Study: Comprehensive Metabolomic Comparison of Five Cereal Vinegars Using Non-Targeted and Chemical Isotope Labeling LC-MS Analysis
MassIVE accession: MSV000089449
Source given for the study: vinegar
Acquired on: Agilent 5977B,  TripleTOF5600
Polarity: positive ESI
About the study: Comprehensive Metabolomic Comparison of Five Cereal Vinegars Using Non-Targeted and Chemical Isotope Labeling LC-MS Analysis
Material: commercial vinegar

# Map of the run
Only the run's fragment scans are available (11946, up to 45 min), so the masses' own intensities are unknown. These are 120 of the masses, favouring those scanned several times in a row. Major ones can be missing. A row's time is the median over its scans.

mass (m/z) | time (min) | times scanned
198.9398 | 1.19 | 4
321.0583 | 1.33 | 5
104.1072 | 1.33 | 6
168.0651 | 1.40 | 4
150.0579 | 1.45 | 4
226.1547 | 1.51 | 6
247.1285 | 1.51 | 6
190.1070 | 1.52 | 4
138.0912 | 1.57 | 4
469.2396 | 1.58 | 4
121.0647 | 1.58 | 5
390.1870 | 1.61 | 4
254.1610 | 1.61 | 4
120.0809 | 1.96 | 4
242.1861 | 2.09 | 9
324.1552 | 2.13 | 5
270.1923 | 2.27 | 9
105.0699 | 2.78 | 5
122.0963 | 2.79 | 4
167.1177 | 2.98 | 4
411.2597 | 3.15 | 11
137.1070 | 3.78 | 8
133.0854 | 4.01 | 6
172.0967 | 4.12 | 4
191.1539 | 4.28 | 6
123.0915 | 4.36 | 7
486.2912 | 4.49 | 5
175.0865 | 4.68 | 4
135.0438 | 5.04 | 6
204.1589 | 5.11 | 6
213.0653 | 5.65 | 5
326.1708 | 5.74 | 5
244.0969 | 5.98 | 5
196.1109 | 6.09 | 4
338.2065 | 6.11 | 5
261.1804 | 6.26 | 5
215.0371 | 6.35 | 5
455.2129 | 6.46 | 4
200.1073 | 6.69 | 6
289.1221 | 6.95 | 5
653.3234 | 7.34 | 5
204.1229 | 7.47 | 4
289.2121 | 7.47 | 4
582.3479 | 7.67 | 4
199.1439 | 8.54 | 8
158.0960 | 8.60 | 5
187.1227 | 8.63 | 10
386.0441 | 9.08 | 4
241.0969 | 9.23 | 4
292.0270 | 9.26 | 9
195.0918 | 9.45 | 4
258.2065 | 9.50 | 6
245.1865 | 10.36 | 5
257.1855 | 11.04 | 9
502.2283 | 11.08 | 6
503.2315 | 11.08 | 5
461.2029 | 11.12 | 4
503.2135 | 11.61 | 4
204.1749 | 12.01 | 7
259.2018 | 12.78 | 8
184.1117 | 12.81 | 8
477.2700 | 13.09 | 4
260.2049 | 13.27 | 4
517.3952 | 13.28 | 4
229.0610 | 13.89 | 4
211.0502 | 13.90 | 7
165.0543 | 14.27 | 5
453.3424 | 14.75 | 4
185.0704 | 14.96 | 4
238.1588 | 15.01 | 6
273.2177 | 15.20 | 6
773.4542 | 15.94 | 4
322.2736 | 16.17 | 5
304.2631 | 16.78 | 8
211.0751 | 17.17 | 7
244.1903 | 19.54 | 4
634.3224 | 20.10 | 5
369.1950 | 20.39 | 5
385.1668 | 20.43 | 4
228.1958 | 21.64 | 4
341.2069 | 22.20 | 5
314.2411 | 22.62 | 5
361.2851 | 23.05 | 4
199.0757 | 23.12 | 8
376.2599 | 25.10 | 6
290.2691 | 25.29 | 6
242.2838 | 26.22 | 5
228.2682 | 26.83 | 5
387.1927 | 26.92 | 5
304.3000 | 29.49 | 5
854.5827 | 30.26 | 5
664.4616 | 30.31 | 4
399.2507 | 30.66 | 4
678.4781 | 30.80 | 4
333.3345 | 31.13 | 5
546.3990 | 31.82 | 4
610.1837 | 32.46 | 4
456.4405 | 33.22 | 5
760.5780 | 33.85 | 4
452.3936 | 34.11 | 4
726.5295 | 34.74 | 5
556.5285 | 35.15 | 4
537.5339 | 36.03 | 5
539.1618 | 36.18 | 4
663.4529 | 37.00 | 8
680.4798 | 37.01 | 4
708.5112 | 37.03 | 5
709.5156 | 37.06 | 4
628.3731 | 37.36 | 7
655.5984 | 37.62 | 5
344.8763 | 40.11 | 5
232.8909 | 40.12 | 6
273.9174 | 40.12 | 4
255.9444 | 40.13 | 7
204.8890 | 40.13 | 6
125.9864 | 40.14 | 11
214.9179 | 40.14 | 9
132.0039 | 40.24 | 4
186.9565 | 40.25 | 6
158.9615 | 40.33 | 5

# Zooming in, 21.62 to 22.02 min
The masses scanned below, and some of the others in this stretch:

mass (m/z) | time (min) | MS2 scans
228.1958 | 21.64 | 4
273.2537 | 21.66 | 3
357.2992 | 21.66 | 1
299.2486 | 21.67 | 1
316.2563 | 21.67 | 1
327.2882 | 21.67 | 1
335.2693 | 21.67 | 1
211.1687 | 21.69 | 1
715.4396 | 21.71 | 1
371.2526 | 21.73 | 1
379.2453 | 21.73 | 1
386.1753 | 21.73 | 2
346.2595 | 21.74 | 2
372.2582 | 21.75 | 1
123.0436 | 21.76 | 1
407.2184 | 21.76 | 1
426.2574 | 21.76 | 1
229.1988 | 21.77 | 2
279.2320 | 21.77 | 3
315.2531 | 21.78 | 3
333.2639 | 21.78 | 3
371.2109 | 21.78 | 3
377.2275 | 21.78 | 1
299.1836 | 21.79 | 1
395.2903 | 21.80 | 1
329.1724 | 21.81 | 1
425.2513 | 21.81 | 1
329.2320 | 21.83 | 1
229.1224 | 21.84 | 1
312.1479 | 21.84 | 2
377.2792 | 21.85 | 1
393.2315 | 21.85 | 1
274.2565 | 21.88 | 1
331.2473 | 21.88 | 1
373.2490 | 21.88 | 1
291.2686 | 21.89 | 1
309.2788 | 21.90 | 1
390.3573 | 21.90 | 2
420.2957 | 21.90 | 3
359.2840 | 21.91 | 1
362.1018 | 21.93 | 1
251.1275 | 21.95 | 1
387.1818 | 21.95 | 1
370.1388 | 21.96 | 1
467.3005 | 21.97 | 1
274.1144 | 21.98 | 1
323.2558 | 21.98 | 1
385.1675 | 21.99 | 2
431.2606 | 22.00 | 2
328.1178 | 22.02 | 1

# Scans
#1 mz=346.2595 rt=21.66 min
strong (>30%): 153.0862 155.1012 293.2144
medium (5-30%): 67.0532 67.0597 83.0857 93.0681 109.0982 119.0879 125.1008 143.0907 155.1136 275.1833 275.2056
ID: Best ion formula, uncertain: C18H36NO5+. A better scan would help confirm this. Some main peaks are unassigned, so the spectrum may be mixed.

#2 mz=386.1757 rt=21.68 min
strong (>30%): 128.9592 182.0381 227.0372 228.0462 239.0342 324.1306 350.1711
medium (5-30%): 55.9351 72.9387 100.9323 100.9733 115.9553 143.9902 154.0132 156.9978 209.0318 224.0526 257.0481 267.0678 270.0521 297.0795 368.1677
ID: Precursor loses H2O to 368.1677. Low-mass fragments fit 154.0132 C6H4NO4+.

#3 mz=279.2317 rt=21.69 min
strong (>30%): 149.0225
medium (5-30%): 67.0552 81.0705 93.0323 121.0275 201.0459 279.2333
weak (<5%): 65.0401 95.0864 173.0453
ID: The ion is C18H31O2+. A better scan would help confirm this. Some main peaks are unassigned, so the spectrum may be mixed.

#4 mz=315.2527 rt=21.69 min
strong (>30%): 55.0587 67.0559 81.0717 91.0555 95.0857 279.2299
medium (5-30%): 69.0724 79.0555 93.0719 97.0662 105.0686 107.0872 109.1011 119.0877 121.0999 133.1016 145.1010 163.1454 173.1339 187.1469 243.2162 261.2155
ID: The ion is C18H35O4+. Another ion of the same compound would help confirm this. Some main peaks are unassigned, so the spectrum may be mixed.

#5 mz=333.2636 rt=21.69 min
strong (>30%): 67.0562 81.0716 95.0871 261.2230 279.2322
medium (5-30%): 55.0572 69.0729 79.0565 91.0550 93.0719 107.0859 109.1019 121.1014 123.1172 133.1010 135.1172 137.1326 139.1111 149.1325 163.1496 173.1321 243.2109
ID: Precursor loses 3 H2O to 279.2322. Best ion formula, uncertain: C18H37O5+. Another ion of the same compound would help confirm this.

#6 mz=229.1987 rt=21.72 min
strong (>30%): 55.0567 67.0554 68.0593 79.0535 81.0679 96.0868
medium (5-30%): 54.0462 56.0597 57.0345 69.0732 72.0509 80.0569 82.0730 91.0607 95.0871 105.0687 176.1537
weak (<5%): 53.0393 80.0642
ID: The ion is C13H26NO2+. The selected precursor is its M+1 isotope peak.

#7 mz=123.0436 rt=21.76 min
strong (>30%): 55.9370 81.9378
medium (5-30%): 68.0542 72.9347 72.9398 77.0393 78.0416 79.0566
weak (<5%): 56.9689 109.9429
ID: Precursor loses CH2O2 to 77.0393. Best ion formula, uncertain: C7H7O2+. The call may need more than this one scan. Some main peaks are unassigned, so the spectrum may be mixed.

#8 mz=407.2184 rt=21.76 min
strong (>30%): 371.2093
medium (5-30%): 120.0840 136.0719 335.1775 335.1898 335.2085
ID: Candidate ion formulas, none certain: C19H36O7P+, score 0.17.

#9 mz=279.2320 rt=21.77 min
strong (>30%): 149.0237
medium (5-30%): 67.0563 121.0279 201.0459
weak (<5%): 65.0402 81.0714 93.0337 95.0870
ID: The ion is C18H31O2+. A better scan would help confirm this. Some main peaks are unassigned, so the spectrum may be mixed.

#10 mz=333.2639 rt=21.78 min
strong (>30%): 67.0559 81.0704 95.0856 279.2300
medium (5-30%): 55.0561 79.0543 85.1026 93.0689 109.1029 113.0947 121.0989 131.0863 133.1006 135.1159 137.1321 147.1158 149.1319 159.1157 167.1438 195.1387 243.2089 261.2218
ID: Best ion formula, uncertain: C18H37O5+. Another ion of the same compound would help confirm this.

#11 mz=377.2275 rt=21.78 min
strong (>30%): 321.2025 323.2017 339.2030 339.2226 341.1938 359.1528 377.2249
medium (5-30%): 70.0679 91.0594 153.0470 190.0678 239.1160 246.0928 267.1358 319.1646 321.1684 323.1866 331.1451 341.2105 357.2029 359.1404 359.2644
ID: Unknown.

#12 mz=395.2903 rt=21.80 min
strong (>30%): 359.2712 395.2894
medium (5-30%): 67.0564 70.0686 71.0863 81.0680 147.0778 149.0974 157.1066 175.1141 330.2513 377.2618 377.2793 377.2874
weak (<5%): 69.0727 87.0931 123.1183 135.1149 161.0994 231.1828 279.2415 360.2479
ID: Precursor loses H2O to 377.2793, 2 H2O to 359.2712. Assigned ions: 377.2793 C22H37N2O3+, 359.2712 C22H35N2O2+, 149.0974 C10H13O+. Best ion formula, uncertain: C22H39N2O4+.
Structure candidates for C22H35NO4 [M+NH4]+, most likely first:
p-nitrophenyl palmitate, CCCCCCCCCCCCCCCC(=O)Oc1ccc([N+](=O)[O-])cc1: 0.17
not listed: 0.83

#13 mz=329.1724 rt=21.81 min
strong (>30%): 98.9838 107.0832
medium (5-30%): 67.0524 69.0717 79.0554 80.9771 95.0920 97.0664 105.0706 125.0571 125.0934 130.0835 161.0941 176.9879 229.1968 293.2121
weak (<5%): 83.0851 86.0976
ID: Low-mass fragments fit 105.0706 C8H9+, 79.0554 C6H7+.

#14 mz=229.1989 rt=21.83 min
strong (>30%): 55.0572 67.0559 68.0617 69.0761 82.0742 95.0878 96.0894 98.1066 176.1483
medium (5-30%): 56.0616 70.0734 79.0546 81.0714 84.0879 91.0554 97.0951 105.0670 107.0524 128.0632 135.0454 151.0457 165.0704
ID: The ion is C13H26NO2+. The selected precursor is its M+1 isotope peak.

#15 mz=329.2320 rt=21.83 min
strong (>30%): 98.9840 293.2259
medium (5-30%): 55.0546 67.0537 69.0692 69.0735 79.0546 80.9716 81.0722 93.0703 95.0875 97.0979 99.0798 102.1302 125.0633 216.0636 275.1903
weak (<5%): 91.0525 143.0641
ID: Best ion formula, uncertain: C18H33O5+. Another ion of the same compound would help confirm this. Some main peaks are unassigned, so the spectrum may be mixed.

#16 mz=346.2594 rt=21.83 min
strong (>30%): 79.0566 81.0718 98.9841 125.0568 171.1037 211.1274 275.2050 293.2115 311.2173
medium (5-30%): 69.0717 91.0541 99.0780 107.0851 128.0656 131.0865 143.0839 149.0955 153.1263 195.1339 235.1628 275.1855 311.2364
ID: Best ion formula, uncertain: C18H36NO5+. Some main peaks are unassigned, so the spectrum may be mixed.

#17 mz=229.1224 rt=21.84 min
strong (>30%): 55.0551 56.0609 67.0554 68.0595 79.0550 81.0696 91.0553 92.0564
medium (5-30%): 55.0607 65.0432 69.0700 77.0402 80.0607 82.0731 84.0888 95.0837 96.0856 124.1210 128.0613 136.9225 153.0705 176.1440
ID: Best ion formula, uncertain: C15H17O2+.

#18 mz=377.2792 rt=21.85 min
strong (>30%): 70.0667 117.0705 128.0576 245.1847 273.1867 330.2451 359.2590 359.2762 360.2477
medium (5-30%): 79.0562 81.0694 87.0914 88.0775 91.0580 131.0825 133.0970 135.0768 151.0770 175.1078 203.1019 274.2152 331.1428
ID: Best ion formula, uncertain: C22H37N2O3+.

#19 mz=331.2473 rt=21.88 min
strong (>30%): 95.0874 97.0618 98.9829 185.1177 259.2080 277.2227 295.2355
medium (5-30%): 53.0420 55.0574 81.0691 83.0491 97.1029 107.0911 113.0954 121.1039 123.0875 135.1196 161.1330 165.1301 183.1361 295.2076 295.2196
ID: Best ion formula, uncertain: C18H35O5+. Some main peaks are unassigned, so the spectrum may be mixed.

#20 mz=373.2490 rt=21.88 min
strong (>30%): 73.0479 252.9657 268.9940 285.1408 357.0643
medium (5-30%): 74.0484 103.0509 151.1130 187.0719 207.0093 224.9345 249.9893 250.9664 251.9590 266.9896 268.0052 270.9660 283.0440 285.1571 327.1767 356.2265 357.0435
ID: Best ion formula, uncertain: C22H33N2O3+. A better scan would help confirm this. Some main peaks are unassigned, so the spectrum may be mixed.

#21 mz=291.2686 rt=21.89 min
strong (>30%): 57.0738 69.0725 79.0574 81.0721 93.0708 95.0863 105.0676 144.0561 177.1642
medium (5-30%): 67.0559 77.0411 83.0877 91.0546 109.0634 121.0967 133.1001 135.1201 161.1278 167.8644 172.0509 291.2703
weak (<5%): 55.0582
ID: The ion is C20H35O+. Some main peaks are unassigned, so the spectrum may be mixed.

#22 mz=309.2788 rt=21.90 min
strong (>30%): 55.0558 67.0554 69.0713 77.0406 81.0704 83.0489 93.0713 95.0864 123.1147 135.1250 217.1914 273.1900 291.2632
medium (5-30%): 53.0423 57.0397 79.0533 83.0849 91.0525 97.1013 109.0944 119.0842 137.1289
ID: The ion is C20H37O2+.

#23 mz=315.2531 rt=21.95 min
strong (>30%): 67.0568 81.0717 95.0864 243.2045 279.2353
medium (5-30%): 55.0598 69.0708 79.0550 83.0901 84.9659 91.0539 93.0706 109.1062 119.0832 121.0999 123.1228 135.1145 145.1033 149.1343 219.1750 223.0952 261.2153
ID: The ion is C18H35O4+. A better scan would help confirm this. Some main peaks are unassigned, so the spectrum may be mixed.

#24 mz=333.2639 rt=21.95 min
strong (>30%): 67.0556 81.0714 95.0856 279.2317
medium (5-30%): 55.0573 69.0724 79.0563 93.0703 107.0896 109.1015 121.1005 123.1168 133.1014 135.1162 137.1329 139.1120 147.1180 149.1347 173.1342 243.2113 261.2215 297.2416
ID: Precursor loses 3 H2O to 279.2317. Low-mass fragments fit 147.1180 C11H15+, 123.1168 C9H15+, 109.1015 C8H13+, 95.0856 C7H11+, 93.0703 C7H9+.

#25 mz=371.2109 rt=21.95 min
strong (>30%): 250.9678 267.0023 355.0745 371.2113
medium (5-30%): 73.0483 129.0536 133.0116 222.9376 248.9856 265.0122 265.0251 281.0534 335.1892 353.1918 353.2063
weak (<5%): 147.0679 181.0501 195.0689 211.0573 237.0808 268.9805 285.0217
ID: Likely siloxane background ion.

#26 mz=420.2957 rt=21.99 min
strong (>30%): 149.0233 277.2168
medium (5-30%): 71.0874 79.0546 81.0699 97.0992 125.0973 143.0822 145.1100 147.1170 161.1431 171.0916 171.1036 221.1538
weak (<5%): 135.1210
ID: Low-mass fragments fit 147.1170 C11H15+, 125.0973 C8H13O+, 81.0699 C6H9+, 79.0546 C6H7+.

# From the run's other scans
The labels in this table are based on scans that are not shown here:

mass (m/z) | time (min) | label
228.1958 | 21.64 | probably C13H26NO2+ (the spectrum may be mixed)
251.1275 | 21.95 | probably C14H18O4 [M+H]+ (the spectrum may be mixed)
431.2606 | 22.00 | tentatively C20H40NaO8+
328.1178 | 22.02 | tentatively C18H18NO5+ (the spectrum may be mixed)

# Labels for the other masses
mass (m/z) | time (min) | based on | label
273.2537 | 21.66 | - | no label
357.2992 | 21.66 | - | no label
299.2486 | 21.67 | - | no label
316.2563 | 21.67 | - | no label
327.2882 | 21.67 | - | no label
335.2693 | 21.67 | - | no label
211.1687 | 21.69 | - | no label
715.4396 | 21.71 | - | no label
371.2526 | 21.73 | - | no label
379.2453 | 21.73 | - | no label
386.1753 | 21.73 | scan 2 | no label
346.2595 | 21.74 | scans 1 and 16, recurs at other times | tentatively C18H36NO5+ (the spectrum may be mixed) (perhaps background, or a peak's tail)
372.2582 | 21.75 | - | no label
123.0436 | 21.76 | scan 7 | tentatively C7H7O2+ (the spectrum may be mixed)
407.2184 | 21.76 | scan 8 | no label
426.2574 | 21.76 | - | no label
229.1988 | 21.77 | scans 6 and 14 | perhaps an isotope peak of C13H26NO2+
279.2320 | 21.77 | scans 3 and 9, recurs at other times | probably C18H31O2+ (the spectrum may be mixed) (perhaps background, or a peak's tail)
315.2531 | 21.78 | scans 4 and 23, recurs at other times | probably C18H35O4+ (the spectrum may be mixed) (perhaps background, or a peak's tail)
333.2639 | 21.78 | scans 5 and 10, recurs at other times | tentatively C18H37O5+ (perhaps background, or a peak's tail)
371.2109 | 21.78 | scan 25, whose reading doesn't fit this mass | no label
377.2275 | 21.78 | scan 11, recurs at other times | no label (perhaps background, or a peak's tail)
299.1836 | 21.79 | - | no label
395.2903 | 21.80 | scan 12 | tentatively C22H39N2O4+
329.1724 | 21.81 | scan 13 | no label
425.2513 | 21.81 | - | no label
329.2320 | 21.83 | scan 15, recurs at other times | tentatively C18H33O5+ (the spectrum may be mixed) (perhaps background, or a peak's tail)
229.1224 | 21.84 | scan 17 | tentatively C15H17O2+
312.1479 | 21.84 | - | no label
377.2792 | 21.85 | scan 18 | tentatively C22H37N2O3+
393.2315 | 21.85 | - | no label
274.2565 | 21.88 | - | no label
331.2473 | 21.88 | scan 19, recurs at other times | tentatively C18H35O5+ (the spectrum may be mixed) (perhaps background, or a peak's tail)
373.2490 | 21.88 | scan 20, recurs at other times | tentatively C22H33N2O3+ (the spectrum may be mixed) (perhaps background, or a peak's tail)
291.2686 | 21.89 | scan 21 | probably C20H35O+ (the spectrum may be mixed)
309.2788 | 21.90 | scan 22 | probably C20H37O2+
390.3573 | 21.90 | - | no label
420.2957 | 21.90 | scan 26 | no label
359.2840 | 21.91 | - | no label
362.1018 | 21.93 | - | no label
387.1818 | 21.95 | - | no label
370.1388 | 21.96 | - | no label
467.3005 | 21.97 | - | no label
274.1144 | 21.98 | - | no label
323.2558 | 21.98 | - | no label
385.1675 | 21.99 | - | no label